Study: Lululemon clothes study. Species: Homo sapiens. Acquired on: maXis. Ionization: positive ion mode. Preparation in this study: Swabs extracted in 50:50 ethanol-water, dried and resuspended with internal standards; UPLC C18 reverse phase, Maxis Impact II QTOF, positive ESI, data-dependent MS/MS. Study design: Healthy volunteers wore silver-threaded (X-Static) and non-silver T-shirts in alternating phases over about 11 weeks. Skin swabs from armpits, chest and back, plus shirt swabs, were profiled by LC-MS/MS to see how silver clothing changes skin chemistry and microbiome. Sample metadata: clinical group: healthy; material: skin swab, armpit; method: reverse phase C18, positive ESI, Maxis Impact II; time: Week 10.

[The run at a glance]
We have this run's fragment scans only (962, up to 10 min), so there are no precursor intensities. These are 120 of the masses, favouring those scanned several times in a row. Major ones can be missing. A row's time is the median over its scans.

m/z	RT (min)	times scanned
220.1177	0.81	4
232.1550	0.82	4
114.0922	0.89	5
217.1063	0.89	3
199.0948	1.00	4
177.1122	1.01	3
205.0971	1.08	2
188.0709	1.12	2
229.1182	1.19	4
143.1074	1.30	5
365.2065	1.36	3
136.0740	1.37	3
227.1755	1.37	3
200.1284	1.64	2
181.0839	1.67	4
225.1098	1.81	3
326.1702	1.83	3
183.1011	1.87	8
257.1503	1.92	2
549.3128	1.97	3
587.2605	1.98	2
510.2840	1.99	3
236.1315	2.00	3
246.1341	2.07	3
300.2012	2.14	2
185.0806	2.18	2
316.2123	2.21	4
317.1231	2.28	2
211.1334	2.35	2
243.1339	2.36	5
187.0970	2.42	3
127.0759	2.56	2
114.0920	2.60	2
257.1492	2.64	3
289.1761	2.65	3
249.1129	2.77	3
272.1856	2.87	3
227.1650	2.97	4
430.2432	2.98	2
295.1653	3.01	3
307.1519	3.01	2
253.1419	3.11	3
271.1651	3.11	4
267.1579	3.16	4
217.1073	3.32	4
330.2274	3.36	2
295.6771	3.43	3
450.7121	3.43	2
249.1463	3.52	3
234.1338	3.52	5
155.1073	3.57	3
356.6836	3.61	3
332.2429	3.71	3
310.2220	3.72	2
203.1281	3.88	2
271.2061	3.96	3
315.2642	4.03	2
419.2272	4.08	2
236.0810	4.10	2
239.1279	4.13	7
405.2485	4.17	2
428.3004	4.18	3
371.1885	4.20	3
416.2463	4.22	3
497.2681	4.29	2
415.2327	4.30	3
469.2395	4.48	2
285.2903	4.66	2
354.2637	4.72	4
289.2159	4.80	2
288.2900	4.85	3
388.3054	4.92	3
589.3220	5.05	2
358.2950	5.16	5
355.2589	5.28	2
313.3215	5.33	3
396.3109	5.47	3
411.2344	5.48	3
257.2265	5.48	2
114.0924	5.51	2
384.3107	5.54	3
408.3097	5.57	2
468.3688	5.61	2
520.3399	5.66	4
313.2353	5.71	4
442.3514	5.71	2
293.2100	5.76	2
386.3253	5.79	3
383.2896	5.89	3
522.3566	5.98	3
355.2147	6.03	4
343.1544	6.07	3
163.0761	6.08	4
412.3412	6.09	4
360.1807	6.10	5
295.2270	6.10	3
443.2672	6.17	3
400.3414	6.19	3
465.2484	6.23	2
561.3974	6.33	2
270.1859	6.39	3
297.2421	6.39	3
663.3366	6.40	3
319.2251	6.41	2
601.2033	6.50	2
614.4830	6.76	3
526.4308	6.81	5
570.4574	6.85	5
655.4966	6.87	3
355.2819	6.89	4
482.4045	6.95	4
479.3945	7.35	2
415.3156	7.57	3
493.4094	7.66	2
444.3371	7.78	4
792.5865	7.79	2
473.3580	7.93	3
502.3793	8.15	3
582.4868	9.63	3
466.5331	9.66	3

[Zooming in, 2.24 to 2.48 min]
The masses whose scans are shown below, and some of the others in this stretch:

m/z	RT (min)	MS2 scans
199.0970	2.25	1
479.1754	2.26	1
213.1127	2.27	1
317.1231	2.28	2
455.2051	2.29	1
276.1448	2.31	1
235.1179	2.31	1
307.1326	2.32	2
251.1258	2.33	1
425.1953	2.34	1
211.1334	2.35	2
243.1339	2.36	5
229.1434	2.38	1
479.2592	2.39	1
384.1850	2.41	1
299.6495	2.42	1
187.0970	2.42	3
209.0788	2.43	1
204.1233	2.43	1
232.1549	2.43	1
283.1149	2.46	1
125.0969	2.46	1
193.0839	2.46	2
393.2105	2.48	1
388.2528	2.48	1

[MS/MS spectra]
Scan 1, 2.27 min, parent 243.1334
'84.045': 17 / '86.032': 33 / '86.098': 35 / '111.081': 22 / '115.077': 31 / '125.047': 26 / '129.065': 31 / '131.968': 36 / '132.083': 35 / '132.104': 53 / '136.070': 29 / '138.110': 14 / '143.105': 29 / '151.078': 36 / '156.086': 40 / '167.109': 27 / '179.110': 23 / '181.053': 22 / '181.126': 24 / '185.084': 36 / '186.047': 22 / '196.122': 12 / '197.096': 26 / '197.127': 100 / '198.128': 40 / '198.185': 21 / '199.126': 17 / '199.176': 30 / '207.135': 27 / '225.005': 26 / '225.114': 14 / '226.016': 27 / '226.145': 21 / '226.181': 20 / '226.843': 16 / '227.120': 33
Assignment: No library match. Formula: undetermined. Mass differences fit CH2O2 to 197.127. Fragments with one fitting formula: 115.077 C6H11O2+, 84.045 C4H6NO+. Commonly read as 84.045 (glutamate or glutamine fragment), though other structures fit.

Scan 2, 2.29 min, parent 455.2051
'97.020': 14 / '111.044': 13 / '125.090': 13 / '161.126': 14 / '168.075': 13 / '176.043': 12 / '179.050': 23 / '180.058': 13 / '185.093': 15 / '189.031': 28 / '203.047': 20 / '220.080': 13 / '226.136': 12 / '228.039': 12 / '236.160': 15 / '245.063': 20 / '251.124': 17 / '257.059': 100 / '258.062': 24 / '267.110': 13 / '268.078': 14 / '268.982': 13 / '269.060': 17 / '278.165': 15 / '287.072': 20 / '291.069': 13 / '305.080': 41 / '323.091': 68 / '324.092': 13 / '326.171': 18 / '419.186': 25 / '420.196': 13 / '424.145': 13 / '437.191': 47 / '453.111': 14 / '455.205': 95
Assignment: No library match. Formula: undetermined. Mass differences fit 2 H2O to 419.186.

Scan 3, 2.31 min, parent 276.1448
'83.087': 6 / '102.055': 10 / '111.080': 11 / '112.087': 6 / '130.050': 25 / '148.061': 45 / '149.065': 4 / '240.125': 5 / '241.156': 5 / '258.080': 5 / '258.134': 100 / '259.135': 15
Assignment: Fragment formulas: 258.134 C12H20NO5+, 148.061 C5H10NO4+. C12H22NO6+; most likely C12H21NO6 as [M+H]+. No structure assigned.
Chance of each structure for C12H21NO6 [M+H]+: CCCC(O)CCC(=O)NC(CCC(=O)O)C(=O)O (in silico): 8% | 2-(3-hydroxyheptanoylamino)pentanedioic acid, CCCCC(O)CC(=O)NC(CCC(=O)O)C(=O)O (in silico): 8% | none of these: 84%

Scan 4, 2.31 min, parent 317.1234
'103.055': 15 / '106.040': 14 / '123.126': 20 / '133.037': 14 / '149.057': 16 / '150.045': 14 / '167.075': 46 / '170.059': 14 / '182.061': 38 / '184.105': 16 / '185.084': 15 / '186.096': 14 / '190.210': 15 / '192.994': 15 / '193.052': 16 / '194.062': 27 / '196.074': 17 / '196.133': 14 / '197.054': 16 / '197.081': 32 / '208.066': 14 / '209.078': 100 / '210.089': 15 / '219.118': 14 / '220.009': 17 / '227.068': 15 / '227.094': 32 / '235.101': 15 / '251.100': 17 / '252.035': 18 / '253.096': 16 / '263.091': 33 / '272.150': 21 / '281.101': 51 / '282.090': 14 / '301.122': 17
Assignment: Assigned ions: 281.101 C14H17O6+, 263.091 C14H15O5+, 227.094 C11H15O5+, 227.068 C14H11O3+, 197.081 C10H13O4+, 103.055 C8H7+. Best ion formula, uncertain: C14H21O8+. May be an in-source fragment. Much of the strong signal is not assigned to this ion.

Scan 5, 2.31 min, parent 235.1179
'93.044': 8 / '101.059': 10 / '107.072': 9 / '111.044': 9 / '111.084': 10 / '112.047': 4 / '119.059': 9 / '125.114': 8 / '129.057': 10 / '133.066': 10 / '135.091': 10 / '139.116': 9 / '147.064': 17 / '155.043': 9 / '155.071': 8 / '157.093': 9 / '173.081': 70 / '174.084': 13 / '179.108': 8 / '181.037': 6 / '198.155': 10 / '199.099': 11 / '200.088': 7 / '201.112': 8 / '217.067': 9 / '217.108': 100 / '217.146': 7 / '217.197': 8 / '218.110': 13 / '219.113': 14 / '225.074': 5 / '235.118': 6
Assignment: Peaks explained: 217.108 C11H13N4O+, 199.099 C11H11N4+, 173.081 C9H9N4+, 135.091 C8H11N2+. Best ion formula, uncertain: C11H15N4O2+.

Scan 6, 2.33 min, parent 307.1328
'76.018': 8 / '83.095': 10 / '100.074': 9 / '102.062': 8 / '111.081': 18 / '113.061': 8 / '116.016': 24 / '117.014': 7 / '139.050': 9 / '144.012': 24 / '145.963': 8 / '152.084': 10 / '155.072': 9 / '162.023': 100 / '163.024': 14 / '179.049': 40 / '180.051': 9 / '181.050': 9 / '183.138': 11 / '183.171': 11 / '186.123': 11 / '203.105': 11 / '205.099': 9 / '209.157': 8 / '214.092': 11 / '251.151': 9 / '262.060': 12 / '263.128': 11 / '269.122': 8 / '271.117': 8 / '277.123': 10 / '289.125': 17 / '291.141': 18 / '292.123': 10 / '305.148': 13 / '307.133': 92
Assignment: Fragment formulas: 179.049 C5H11N2O3S+, 162.023 C5H8NO3S+, 144.012 C5H6NO2S+, 116.016 C4H6NOS+. Best ion formula, uncertain: C12H23N2O5S+.
Chance of each structure for C12H22N2O5S [M+H]+: CCCCC(O)CC(=O)NC(CS)C(=O)NCC(=O)O (in silico): 11% | CCCC(O)C(CC=O)SCC(N)C(=O)NCC(=O)O (in silico): 3% | none of these: 86%

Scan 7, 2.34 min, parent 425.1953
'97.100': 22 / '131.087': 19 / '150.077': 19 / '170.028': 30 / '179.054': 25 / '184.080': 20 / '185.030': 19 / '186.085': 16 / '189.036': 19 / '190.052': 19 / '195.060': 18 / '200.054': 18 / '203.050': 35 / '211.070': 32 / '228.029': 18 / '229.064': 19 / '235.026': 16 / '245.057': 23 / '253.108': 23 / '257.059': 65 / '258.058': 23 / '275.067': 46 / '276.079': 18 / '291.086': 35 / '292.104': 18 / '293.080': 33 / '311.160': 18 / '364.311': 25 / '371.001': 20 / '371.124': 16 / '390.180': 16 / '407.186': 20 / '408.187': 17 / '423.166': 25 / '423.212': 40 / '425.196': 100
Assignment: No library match. Formula: undetermined. Mass differences fit H2O to 407.186. Fragments with one fitting formula: 97.100 C7H13+.

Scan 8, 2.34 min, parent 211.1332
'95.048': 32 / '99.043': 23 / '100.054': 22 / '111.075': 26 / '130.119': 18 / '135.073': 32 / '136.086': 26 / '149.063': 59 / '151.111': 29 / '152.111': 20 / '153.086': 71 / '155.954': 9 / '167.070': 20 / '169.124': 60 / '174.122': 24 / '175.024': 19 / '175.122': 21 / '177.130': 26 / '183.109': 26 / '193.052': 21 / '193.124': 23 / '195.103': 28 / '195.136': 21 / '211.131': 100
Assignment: Composition C12H19O3+; not identified further. A better scan would help confirm this. Much of the strong signal is not assigned to this ion.

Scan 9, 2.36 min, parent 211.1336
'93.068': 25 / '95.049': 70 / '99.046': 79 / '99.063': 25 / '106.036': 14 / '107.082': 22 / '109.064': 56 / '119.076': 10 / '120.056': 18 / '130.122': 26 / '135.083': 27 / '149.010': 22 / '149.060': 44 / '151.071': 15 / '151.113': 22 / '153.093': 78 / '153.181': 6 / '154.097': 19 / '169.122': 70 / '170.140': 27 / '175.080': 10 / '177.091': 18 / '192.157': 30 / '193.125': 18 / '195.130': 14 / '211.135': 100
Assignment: Peaks explained: 153.093 C9H13O2+, 99.046 C5H7O2+, 95.049 C6H7O+. C12H19O3+; most likely C12H18O3 as [M+H]+. No structure assigned.

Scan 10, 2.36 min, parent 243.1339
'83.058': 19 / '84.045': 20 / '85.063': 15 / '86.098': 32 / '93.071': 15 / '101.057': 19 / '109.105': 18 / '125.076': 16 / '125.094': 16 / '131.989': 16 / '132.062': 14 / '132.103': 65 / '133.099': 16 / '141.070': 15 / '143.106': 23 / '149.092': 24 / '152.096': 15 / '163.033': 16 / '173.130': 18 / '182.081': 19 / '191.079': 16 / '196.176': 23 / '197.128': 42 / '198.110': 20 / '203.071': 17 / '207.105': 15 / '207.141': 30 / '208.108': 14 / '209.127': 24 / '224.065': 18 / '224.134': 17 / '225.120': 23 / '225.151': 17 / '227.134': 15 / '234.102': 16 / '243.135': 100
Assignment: Fragment formulas: 197.128 C10H17N2O2+, 182.081 C9H12NO3+, 149.092 C5H13N2O3+, 143.106 C8H15O2+, 132.103 C6H14NO2+, 84.045 C4H6NO+. C11H19N2O4+; most likely C11H18N2O4 as [M+H]+. No structure assigned.

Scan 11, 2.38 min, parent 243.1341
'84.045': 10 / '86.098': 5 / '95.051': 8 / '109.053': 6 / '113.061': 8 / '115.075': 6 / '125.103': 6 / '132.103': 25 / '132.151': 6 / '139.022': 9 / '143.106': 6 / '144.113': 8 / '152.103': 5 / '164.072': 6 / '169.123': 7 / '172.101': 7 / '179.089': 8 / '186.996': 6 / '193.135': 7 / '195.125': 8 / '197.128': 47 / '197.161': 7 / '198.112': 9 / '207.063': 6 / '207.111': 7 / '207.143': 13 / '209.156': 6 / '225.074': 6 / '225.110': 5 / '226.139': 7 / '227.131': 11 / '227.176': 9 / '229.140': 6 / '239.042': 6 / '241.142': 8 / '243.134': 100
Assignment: C11H19N2O4+; most likely C11H18N2O4 as [M+H]+. No structure assigned. Likely class: Carboxylic acids and derivatives. A better scan would help confirm this.
Chance of each structure for C11H18N2O4 [M+H]+: Pyroglutamylleucine, CC(C)CC(NC(=O)C1CCC(=O)N1)C(=O)O: 35% | PyroglutamylIsoleucine, CCC(C)C(NC(=O)C1CCC(=O)N1)C(=O)O: 7% | 2-[(5-oxopyrrolidine-2-carbonyl)amino]hexanoic acid, CCCCC(NC(=O)C1CCC(=O)N1)C(=O)O: 3% | none of these: 55%

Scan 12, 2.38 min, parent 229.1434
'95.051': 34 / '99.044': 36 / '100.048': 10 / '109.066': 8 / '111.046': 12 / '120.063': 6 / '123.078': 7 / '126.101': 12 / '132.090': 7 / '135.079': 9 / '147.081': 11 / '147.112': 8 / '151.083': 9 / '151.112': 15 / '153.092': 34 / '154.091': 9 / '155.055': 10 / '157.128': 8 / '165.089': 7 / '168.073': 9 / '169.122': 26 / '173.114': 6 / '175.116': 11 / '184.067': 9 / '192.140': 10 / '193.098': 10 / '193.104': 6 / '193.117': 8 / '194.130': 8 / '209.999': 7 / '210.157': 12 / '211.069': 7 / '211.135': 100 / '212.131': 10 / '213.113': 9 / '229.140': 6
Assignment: Assigned ions: 211.135 C12H19O3+, 99.044 C5H7O2+. Best ion formula, uncertain: C12H21O4+.

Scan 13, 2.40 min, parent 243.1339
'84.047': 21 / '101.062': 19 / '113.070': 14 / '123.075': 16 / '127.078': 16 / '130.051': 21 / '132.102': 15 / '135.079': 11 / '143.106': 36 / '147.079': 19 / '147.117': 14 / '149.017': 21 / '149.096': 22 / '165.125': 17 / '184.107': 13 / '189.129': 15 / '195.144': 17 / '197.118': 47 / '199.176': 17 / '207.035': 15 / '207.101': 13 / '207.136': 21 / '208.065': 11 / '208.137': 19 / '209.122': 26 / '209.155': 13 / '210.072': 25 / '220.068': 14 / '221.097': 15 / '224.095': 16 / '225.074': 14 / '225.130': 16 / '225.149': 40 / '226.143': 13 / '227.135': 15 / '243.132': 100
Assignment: Composition C11H19N2O4+; not identified further. A better scan would help confirm this. Much of the strong signal is not assigned to this ion.

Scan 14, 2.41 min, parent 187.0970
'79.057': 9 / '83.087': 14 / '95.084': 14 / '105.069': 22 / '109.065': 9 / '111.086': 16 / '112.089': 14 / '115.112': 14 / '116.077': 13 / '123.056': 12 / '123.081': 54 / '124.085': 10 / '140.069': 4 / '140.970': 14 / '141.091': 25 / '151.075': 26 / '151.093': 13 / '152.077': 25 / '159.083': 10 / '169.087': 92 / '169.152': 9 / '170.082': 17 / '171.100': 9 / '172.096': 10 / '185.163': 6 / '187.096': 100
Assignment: Fragment formulas: 169.087 C9H13O3+, 151.075 C9H11O2+, 141.091 C8H13O2+, 123.081 C8H11O+. C9H15O4+; most likely C9H14O4 as [M+H]+. No structure assigned.

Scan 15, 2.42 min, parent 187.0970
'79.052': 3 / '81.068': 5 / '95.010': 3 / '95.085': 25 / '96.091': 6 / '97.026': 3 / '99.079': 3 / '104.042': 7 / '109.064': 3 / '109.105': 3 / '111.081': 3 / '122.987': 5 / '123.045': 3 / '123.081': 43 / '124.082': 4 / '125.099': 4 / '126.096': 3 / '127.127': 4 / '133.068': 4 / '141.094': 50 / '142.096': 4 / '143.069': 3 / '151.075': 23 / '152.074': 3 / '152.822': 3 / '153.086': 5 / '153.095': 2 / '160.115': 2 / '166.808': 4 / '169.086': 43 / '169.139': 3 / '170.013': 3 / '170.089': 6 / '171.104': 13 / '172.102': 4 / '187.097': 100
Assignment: Assigned product ions: 169.086 C9H13O3+, 123.081 C8H11O+, 95.085 C7H11+. C9H15O4+; most likely C9H14O4 as [M+H]+. No structure assigned.

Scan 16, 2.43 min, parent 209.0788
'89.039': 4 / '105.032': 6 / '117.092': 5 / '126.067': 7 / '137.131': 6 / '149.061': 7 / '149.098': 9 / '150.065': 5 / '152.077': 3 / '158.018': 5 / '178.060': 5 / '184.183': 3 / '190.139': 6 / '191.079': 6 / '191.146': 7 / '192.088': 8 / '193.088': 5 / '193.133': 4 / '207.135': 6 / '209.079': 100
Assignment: Appears at about the same time as scan 14, and the two masses fit one molecule, C9H14O4, as [M+H]+ there and [M+Na]+ here. So this ion is probably C9H14NaO4+.

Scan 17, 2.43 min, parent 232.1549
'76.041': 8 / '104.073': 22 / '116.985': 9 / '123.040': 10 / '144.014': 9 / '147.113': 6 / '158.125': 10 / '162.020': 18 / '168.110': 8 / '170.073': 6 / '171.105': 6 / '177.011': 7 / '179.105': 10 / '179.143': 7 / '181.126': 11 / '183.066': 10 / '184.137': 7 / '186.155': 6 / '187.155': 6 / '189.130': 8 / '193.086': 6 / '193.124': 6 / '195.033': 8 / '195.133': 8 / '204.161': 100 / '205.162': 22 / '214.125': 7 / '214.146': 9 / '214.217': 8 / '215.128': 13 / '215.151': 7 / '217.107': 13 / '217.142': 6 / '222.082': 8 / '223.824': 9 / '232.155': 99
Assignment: Peaks explained: 215.128 C11H19O4+, 214.146 C11H20NO3+, 204.161 C10H22NO3+, 179.105 C11H15O2+, 76.041 C2H6NO2+. Best ion formula, uncertain: C11H22NO4+.

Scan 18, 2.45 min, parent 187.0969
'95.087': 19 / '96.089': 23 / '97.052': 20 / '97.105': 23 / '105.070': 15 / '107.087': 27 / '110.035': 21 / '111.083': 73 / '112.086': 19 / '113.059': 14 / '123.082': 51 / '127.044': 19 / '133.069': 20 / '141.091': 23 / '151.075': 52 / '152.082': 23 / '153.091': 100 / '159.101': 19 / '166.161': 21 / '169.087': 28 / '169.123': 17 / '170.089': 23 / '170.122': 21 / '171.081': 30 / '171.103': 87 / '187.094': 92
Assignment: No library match. Formula: undetermined. Mass differences fit H2O to 169.087, 2 H2O to 151.075, CH2O2 to 141.091, CH2O2 + H2O to 123.082. Fragments with one fitting formula: 107.087 C8H11+, 95.087 C7H11+.

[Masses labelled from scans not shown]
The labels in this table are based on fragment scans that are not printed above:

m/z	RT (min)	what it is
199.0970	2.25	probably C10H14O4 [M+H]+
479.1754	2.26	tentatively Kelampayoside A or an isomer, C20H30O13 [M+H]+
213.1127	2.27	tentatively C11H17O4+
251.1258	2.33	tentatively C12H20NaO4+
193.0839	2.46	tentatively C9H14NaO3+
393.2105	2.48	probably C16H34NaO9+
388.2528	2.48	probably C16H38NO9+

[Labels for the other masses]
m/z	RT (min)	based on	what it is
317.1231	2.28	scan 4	tentatively C14H21O8+ (the spectrum may be mixed)
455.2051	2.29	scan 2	unknown
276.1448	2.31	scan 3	probably C12H21NO6 [M+H]+
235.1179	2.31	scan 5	tentatively C11H15N4O2+
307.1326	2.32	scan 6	tentatively C12H23N2O5S+
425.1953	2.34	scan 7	unknown
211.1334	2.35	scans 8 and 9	probably C12H18O3 [M+H]+
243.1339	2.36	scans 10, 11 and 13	probably C11H18N2O4 [M+H]+
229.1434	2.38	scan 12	tentatively C12H21O4+
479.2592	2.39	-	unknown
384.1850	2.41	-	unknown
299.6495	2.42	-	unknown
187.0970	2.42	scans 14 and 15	probably C9H14O4 [M+H]+
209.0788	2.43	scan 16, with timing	probably [M+Na]+ of the molecule that gives 187.0970 (C9H14O4)
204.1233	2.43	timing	probably [M+NH4]+ of the molecule that gives 187.0970 (C9H14O4)
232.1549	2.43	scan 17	tentatively C11H22NO4+
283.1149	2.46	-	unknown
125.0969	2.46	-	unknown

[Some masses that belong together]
- At 2.42 min, 3 masses probably come from one molecule, C9H14O4: 187.0970 [M+H]+, 209.0788 [M+Na]+ and 204.1233 [M+NH4]+.